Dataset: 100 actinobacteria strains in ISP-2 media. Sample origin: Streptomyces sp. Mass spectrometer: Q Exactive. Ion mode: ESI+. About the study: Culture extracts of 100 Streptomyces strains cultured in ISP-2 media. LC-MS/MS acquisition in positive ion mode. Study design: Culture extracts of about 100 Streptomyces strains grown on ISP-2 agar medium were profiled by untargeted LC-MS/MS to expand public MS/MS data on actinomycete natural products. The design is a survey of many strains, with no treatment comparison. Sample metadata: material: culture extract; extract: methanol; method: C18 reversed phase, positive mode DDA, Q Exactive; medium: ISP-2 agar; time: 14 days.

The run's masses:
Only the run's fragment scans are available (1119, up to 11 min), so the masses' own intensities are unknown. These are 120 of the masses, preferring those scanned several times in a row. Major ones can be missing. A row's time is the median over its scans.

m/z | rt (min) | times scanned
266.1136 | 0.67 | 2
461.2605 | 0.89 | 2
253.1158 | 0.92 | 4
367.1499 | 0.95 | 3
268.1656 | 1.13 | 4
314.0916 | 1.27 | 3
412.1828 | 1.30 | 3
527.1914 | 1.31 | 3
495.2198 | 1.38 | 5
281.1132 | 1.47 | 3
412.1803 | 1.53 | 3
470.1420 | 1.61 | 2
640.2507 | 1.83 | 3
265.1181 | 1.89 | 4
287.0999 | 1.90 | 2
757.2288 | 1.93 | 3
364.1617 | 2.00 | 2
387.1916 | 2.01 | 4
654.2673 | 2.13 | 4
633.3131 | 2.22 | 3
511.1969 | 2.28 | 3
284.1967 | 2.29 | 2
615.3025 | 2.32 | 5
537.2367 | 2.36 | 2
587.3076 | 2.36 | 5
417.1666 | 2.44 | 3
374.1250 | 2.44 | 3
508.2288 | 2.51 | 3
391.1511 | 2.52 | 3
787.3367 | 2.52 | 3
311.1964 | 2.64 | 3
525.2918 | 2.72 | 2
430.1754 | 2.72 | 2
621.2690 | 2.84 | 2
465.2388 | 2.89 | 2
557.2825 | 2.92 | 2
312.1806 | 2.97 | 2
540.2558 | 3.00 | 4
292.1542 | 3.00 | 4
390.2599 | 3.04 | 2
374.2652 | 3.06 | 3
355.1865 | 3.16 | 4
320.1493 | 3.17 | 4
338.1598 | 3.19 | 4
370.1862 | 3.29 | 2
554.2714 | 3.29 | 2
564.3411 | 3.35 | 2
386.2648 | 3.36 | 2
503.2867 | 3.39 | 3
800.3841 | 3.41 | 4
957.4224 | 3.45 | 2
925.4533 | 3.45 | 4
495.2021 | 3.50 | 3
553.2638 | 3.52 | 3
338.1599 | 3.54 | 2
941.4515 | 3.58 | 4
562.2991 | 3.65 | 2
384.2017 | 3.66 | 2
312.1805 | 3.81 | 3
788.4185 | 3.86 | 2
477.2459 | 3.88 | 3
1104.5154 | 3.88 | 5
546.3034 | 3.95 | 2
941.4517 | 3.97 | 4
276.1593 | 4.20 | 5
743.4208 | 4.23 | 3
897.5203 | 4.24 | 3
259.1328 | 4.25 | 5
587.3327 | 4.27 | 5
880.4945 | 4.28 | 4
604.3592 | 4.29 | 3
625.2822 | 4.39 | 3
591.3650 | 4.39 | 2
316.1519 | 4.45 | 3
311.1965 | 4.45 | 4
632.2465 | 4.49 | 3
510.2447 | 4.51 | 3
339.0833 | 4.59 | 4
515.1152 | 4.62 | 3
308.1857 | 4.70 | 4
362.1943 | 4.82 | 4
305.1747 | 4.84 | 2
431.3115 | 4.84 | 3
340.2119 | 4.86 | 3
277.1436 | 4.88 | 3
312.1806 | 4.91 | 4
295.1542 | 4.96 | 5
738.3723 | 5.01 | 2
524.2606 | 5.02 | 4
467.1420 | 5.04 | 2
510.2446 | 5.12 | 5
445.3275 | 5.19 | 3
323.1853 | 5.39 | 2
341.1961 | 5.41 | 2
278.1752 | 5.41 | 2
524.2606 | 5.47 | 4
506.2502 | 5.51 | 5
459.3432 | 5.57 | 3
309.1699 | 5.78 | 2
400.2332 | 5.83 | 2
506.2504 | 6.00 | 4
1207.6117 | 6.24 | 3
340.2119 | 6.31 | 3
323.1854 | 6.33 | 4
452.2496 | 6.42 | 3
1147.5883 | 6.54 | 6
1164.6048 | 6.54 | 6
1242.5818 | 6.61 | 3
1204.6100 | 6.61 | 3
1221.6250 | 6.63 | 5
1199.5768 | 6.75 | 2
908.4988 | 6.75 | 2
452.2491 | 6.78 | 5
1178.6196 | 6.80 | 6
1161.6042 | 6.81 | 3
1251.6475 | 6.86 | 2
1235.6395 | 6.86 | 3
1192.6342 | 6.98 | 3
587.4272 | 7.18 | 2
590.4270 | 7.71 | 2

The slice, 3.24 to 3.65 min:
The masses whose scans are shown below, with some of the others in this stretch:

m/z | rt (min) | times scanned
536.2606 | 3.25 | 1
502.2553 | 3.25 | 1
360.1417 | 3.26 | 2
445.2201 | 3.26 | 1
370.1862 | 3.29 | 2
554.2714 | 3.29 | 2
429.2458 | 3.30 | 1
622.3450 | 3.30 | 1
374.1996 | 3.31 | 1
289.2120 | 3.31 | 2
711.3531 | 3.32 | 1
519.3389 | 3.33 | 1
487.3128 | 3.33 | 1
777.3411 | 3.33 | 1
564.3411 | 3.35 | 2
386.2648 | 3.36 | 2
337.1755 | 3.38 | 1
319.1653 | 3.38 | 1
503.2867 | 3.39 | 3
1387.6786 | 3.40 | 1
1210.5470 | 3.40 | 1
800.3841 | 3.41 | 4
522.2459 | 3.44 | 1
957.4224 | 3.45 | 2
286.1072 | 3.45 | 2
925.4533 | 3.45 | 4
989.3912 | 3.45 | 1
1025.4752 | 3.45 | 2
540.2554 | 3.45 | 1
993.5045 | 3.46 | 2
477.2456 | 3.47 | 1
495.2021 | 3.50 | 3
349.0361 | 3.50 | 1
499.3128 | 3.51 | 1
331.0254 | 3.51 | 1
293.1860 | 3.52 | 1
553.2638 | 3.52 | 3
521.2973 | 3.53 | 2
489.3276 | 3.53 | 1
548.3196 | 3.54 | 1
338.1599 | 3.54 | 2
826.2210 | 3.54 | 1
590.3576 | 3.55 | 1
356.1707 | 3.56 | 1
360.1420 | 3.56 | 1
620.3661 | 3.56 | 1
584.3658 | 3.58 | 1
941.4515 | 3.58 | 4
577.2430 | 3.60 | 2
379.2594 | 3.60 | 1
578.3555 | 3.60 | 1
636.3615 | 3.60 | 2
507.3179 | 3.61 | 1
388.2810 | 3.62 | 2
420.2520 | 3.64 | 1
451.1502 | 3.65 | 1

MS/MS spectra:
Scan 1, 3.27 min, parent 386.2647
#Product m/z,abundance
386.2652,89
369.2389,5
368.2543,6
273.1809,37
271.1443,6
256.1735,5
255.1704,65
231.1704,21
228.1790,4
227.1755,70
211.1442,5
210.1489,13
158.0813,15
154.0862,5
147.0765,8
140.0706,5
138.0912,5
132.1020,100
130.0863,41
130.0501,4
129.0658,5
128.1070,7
C19H36N3O5+; most likely C19H35N3O5 as [M+H]+. No structure assigned.

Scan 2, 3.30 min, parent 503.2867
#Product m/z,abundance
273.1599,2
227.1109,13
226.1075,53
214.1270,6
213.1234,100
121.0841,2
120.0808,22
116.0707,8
Tentatively Probestin, CC(C)CC(NC(=O)C(O)C(N)Cc1ccccc1)C(=O)N1CCCC1C(=O)N1CCCC1C(=O)O or a related isomer (C26H38N4O6, [M+H]+). Class: Peptidomimetics.
Structure candidates for C26H38N4O6 [M+H]+, most likely first:
  Probestin, CC(C)CC(NC(=O)C(O)C(N)Cc1ccccc1)C(=O)N1CCCC1C(=O)N1CCCC1C(=O)O (0.39)
  CCC(C)C(NC(=O)C(O)C(N)Cc1ccccc1)C(=O)N1CCCC1C(=O)N1CCCC1C(=O)O (in silico) (0.04)
  something else (0.57)

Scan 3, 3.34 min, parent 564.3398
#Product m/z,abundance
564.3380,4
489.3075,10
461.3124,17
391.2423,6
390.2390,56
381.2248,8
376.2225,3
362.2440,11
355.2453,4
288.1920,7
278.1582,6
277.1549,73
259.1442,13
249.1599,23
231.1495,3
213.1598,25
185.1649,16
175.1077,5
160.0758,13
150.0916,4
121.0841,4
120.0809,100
C28H46N5O7+; most likely C28H45N5O7 as [M+H]+. No structure assigned.

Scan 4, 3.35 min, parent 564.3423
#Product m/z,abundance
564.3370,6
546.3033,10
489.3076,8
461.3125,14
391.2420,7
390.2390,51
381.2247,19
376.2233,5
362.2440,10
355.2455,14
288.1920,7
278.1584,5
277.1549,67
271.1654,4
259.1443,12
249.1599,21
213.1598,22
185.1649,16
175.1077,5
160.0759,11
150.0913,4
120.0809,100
C28H46N5O7+; most likely C28H45N5O7 as [M+H]+. No structure assigned.

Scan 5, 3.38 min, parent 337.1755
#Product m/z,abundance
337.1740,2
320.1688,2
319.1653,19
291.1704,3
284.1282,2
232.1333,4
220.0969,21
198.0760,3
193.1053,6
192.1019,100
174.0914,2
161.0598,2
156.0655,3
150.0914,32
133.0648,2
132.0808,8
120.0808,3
C17H25N2O5+; most likely C17H24N2O5 as [M+H]+. No structure assigned.

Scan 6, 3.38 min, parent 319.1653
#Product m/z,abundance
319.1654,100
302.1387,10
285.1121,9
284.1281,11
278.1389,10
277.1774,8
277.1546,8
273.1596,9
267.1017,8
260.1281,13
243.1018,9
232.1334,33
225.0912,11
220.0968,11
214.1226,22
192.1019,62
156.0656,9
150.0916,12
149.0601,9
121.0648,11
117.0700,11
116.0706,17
Composition C17H23N2O4+; not identified further.

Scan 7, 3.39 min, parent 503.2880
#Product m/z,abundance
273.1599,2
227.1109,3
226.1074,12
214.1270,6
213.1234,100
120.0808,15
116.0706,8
Tentatively Probestin, CC(C)CC(NC(=O)C(O)C(N)Cc1ccccc1)C(=O)N1CCCC1C(=O)N1CCCC1C(=O)O or a related isomer (C26H38N4O6, [M+H]+). Class: Peptidomimetics.
Structure candidates for C26H38N4O6 [M+H]+, most likely first:
  Probestin, CC(C)CC(NC(=O)C(O)C(N)Cc1ccccc1)C(=O)N1CCCC1C(=O)N1CCCC1C(=O)O (0.39)
  CCC(C)C(NC(=O)C(O)C(N)Cc1ccccc1)C(=O)N1CCCC1C(=O)N1CCCC1C(=O)O (in silico) (0.04)
  something else (0.57)

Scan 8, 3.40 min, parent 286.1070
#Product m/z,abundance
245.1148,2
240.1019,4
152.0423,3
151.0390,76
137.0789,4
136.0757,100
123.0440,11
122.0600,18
[M+H]+ of C16H15NO4; best candidate, uncertain: 2-(4-hydroxyphenyl)-2-[(2-phenylacetyl)amino]acetic acid, O=C(Cc1ccccc1)NC(C(=O)O)c1ccc(O)cc1. Class: Carboxylic acids and derivatives.
Structure candidates for C16H15NO4 [M+H]+, most likely first:
  2-(4-hydroxyphenyl)-2-[(2-phenylacetyl)amino]acetic acid, O=C(Cc1ccccc1)NC(C(=O)O)c1ccc(O)cc1 (0.55)
  something else (0.45)

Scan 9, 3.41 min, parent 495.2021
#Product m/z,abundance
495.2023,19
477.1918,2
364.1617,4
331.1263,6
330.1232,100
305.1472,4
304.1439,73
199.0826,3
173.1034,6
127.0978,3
C21H31N6O6S+; most likely C21H30N6O6S as [M+H]+. No structure assigned. Class: Carboxylic acids and derivatives.

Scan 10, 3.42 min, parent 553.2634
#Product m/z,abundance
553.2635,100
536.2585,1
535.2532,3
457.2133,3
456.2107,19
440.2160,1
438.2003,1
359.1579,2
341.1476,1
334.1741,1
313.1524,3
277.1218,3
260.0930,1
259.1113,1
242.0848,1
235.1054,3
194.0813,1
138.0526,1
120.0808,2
C27H38N4NaO7+; most likely C27H38N4O7 as [M+Na]+. No structure assigned.

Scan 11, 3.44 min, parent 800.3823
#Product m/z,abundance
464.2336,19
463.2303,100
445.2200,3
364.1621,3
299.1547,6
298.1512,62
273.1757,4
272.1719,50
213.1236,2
Ion formula probably C36H55N7NaO12+. This ion alone may not settle the call.

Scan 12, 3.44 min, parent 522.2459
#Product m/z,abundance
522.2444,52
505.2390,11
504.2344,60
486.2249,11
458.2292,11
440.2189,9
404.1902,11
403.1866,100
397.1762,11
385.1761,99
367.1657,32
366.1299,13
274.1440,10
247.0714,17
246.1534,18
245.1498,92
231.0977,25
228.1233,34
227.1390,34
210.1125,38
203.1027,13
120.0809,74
Neutral losses: H2O to 504.2344, 2 H2O to 486.2249, CH2O2 + H2O to 458.2292. Ion formula probably C28H33N4O6+. What was isolated is the M+1 isotope of that ion.

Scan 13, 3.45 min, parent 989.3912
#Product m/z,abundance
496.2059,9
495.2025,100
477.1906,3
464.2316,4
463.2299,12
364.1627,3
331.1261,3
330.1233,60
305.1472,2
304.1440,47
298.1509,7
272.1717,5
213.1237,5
Ion formula probably C42H61N12O12S2+. This ion alone may not settle the call.

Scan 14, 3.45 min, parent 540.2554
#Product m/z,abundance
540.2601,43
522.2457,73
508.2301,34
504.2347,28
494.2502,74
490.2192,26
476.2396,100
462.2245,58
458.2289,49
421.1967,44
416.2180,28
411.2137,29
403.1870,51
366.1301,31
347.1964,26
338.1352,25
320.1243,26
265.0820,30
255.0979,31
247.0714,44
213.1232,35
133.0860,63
Neutral losses: H2O to 522.2457, CH4O to 508.2301, CH2O2 to 494.2502, CH2O2 + H2O to 476.2396. Fragments with one fitting formula: 133.0860 C6H13O3+. Commonly read as 133.0860 (polyethylene glycol unit), though other structures fit. Candidate ion formulas, none certain: C25H38N3O10+ 0.62; C26H42N3O5S2+ 0.13. The first would be C25H37N3O10 as [M+H]+.

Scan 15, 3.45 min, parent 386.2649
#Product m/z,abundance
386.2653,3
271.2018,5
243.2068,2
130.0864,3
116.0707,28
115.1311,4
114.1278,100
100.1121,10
Ion formula probably C19H36N3O5+.

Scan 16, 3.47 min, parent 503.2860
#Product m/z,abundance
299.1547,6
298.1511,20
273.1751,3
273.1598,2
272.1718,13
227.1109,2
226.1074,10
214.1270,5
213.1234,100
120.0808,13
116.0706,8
Tentatively Probestin, CC(C)CC(NC(=O)C(O)C(N)Cc1ccccc1)C(=O)N1CCCC1C(=O)N1CCCC1C(=O)O or a related isomer (C26H38N4O6, [M+H]+). Class: Peptidomimetics.
Structure candidates for C26H38N4O6 [M+H]+, most likely first:
  Probestin, CC(C)CC(NC(=O)C(O)C(N)Cc1ccccc1)C(=O)N1CCCC1C(=O)N1CCCC1C(=O)O (0.39)
  CCC(C)C(NC(=O)C(O)C(N)Cc1ccccc1)C(=O)N1CCCC1C(=O)N1CCCC1C(=O)O (in silico) (0.04)
  something else (0.57)

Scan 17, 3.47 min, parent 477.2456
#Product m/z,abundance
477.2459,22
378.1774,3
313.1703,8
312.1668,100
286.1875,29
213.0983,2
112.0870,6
C22H33N6O6+; most likely C22H32N6O6 as [M+H]+. No structure assigned. Class: Carboxylic acids and derivatives.

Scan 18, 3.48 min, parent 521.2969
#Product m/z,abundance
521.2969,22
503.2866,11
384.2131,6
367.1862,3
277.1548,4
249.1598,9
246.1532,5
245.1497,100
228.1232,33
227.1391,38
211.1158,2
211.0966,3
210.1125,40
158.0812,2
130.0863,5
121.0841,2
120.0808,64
Neutral losses: H2O to 503.2866. C26H41N4O7+; most likely C26H40N4O7 as [M+H]+. No structure assigned.

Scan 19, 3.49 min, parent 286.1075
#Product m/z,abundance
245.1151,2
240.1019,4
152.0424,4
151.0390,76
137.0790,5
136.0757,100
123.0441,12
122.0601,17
[M+H]+ of C16H15NO4; best candidate, uncertain: 2-(4-hydroxyphenyl)-2-[(2-phenylacetyl)amino]acetic acid, O=C(Cc1ccccc1)NC(C(=O)O)c1ccc(O)cc1. Class: Carboxylic acids and derivatives.
Structure candidates for C16H15NO4 [M+H]+, most likely first:
  2-(4-hydroxyphenyl)-2-[(2-phenylacetyl)amino]acetic acid, O=C(Cc1ccccc1)NC(C(=O)O)c1ccc(O)cc1 (0.55)
  something else (0.45)

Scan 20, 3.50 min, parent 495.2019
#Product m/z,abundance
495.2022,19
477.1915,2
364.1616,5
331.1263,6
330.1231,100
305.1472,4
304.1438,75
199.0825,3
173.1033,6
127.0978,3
C21H31N6O6S+; most likely C21H30N6O6S as [M+H]+. No structure assigned. Class: Carboxylic acids and derivatives.

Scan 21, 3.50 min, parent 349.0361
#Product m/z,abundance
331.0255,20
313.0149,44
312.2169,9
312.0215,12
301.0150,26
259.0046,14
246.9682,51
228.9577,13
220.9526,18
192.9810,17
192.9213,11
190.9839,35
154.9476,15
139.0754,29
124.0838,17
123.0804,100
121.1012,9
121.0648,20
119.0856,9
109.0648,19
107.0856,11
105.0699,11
Neutral losses: H2O to 331.0255, 2 H2O to 313.0149. Fragments with one fitting formula: 121.1012 C9H13+, 121.0648 C8H9O+, 109.0648 C7H9O+, 107.0856 C8H11+, 105.0699 C8H9+. Candidate ion formulas, none certain: C14H14NaO7S+ 0.13.

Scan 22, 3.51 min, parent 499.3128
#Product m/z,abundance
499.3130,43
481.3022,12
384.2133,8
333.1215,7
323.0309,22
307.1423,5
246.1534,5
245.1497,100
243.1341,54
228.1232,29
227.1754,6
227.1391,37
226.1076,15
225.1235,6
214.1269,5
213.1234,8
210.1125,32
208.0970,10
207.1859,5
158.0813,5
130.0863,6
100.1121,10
Neutral losses: H2O to 481.3022. Ion formula probably C24H43N4O7+.

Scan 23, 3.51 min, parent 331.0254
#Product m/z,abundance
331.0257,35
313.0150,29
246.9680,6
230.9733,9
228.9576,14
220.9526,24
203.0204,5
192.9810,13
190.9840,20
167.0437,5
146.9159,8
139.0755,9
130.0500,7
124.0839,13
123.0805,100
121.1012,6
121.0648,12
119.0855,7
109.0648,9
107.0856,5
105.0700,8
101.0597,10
Neutral losses: H2O to 313.0150. Fragments with one fitting formula: 123.0805 C8H11O+, 121.0648 C8H9O+, 109.0648 C7H9O+, 105.0700 C8H9+, 101.0597 C5H9O2+.

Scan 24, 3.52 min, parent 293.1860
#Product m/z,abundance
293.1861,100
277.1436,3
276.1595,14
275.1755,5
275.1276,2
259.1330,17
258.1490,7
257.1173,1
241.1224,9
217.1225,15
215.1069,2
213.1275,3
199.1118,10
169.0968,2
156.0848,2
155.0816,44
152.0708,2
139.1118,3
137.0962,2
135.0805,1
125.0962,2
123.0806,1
Composition C16H25N2O3+; not identified further.

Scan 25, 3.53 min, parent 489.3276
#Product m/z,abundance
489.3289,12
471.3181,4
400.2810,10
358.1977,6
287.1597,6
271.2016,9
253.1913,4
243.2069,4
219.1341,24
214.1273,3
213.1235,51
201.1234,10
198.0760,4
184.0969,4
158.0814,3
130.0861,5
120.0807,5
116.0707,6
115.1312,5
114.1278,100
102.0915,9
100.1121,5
Ion formula probably C23H45N4O7+.

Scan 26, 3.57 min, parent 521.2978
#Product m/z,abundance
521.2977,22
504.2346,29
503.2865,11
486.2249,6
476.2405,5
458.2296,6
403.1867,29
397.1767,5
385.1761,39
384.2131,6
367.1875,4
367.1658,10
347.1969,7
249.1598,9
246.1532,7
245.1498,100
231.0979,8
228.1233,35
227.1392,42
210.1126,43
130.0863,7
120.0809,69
Neutral losses: H2O to 503.2865. C26H41N4O7+; most likely C26H40N4O7 as [M+H]+. No structure assigned.

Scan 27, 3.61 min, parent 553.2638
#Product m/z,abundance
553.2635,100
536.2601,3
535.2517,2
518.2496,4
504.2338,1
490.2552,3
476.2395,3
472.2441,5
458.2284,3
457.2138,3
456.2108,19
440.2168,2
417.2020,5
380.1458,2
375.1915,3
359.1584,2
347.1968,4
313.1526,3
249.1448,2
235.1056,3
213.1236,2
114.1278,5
C27H38N4NaO7+; most likely C27H38N4O7 as [M+Na]+. No structure assigned.

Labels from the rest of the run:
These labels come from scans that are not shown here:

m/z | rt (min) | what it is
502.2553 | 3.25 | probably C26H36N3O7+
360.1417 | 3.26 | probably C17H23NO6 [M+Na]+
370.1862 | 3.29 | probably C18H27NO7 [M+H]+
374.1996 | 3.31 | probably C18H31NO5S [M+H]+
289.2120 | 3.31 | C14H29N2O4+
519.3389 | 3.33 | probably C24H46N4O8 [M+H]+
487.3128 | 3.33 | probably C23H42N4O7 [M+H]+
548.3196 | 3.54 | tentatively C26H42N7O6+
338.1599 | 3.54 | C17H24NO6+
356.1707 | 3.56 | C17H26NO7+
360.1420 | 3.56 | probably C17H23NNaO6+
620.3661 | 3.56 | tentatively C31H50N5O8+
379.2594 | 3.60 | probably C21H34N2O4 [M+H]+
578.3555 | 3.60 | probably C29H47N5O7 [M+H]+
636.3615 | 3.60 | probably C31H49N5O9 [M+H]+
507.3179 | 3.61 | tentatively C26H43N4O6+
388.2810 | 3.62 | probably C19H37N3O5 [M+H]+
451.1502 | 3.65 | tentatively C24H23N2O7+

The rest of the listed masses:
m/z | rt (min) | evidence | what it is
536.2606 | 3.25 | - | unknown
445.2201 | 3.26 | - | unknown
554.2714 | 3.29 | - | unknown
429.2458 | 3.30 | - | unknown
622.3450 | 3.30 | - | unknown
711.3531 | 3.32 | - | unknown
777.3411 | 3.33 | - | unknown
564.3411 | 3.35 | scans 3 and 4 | probably C28H45N5O7 [M+H]+
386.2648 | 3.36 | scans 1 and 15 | probably C19H35N3O5 [M+H]+
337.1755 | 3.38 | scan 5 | probably C17H24N2O5 [M+H]+
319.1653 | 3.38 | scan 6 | C17H23N2O4+
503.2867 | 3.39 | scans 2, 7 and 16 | tentatively Probestin or an isomer, C26H38N4O6 [M+H]+
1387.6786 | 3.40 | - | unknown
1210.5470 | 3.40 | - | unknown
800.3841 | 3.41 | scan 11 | tentatively C36H55N7NaO12+
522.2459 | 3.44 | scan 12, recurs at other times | perhaps an isotope peak of C28H33N4O6+ (perhaps background, or a peak's tail)
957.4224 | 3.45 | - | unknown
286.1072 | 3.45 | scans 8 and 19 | tentatively 2-(4-hydroxyphenyl)-2-[(2-phenylacetyl)amino]acetic acid, C16H15NO4 [M+H]+
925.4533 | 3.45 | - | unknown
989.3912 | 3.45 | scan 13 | tentatively C42H61N12O12S2+
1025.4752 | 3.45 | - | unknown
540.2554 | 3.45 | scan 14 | unknown
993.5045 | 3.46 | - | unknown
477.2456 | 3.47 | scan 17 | probably C22H32N6O6 [M+H]+
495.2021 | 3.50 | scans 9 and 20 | probably C21H30N6O6S [M+H]+
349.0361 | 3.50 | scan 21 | unknown
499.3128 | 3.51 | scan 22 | tentatively C24H43N4O7+
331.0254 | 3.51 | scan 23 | unknown
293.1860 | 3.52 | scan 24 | C16H25N2O3+
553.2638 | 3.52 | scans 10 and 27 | probably C27H38N4O7 [M+Na]+
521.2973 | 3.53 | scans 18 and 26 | probably C26H40N4O7 [M+H]+
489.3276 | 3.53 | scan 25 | tentatively C23H45N4O7+
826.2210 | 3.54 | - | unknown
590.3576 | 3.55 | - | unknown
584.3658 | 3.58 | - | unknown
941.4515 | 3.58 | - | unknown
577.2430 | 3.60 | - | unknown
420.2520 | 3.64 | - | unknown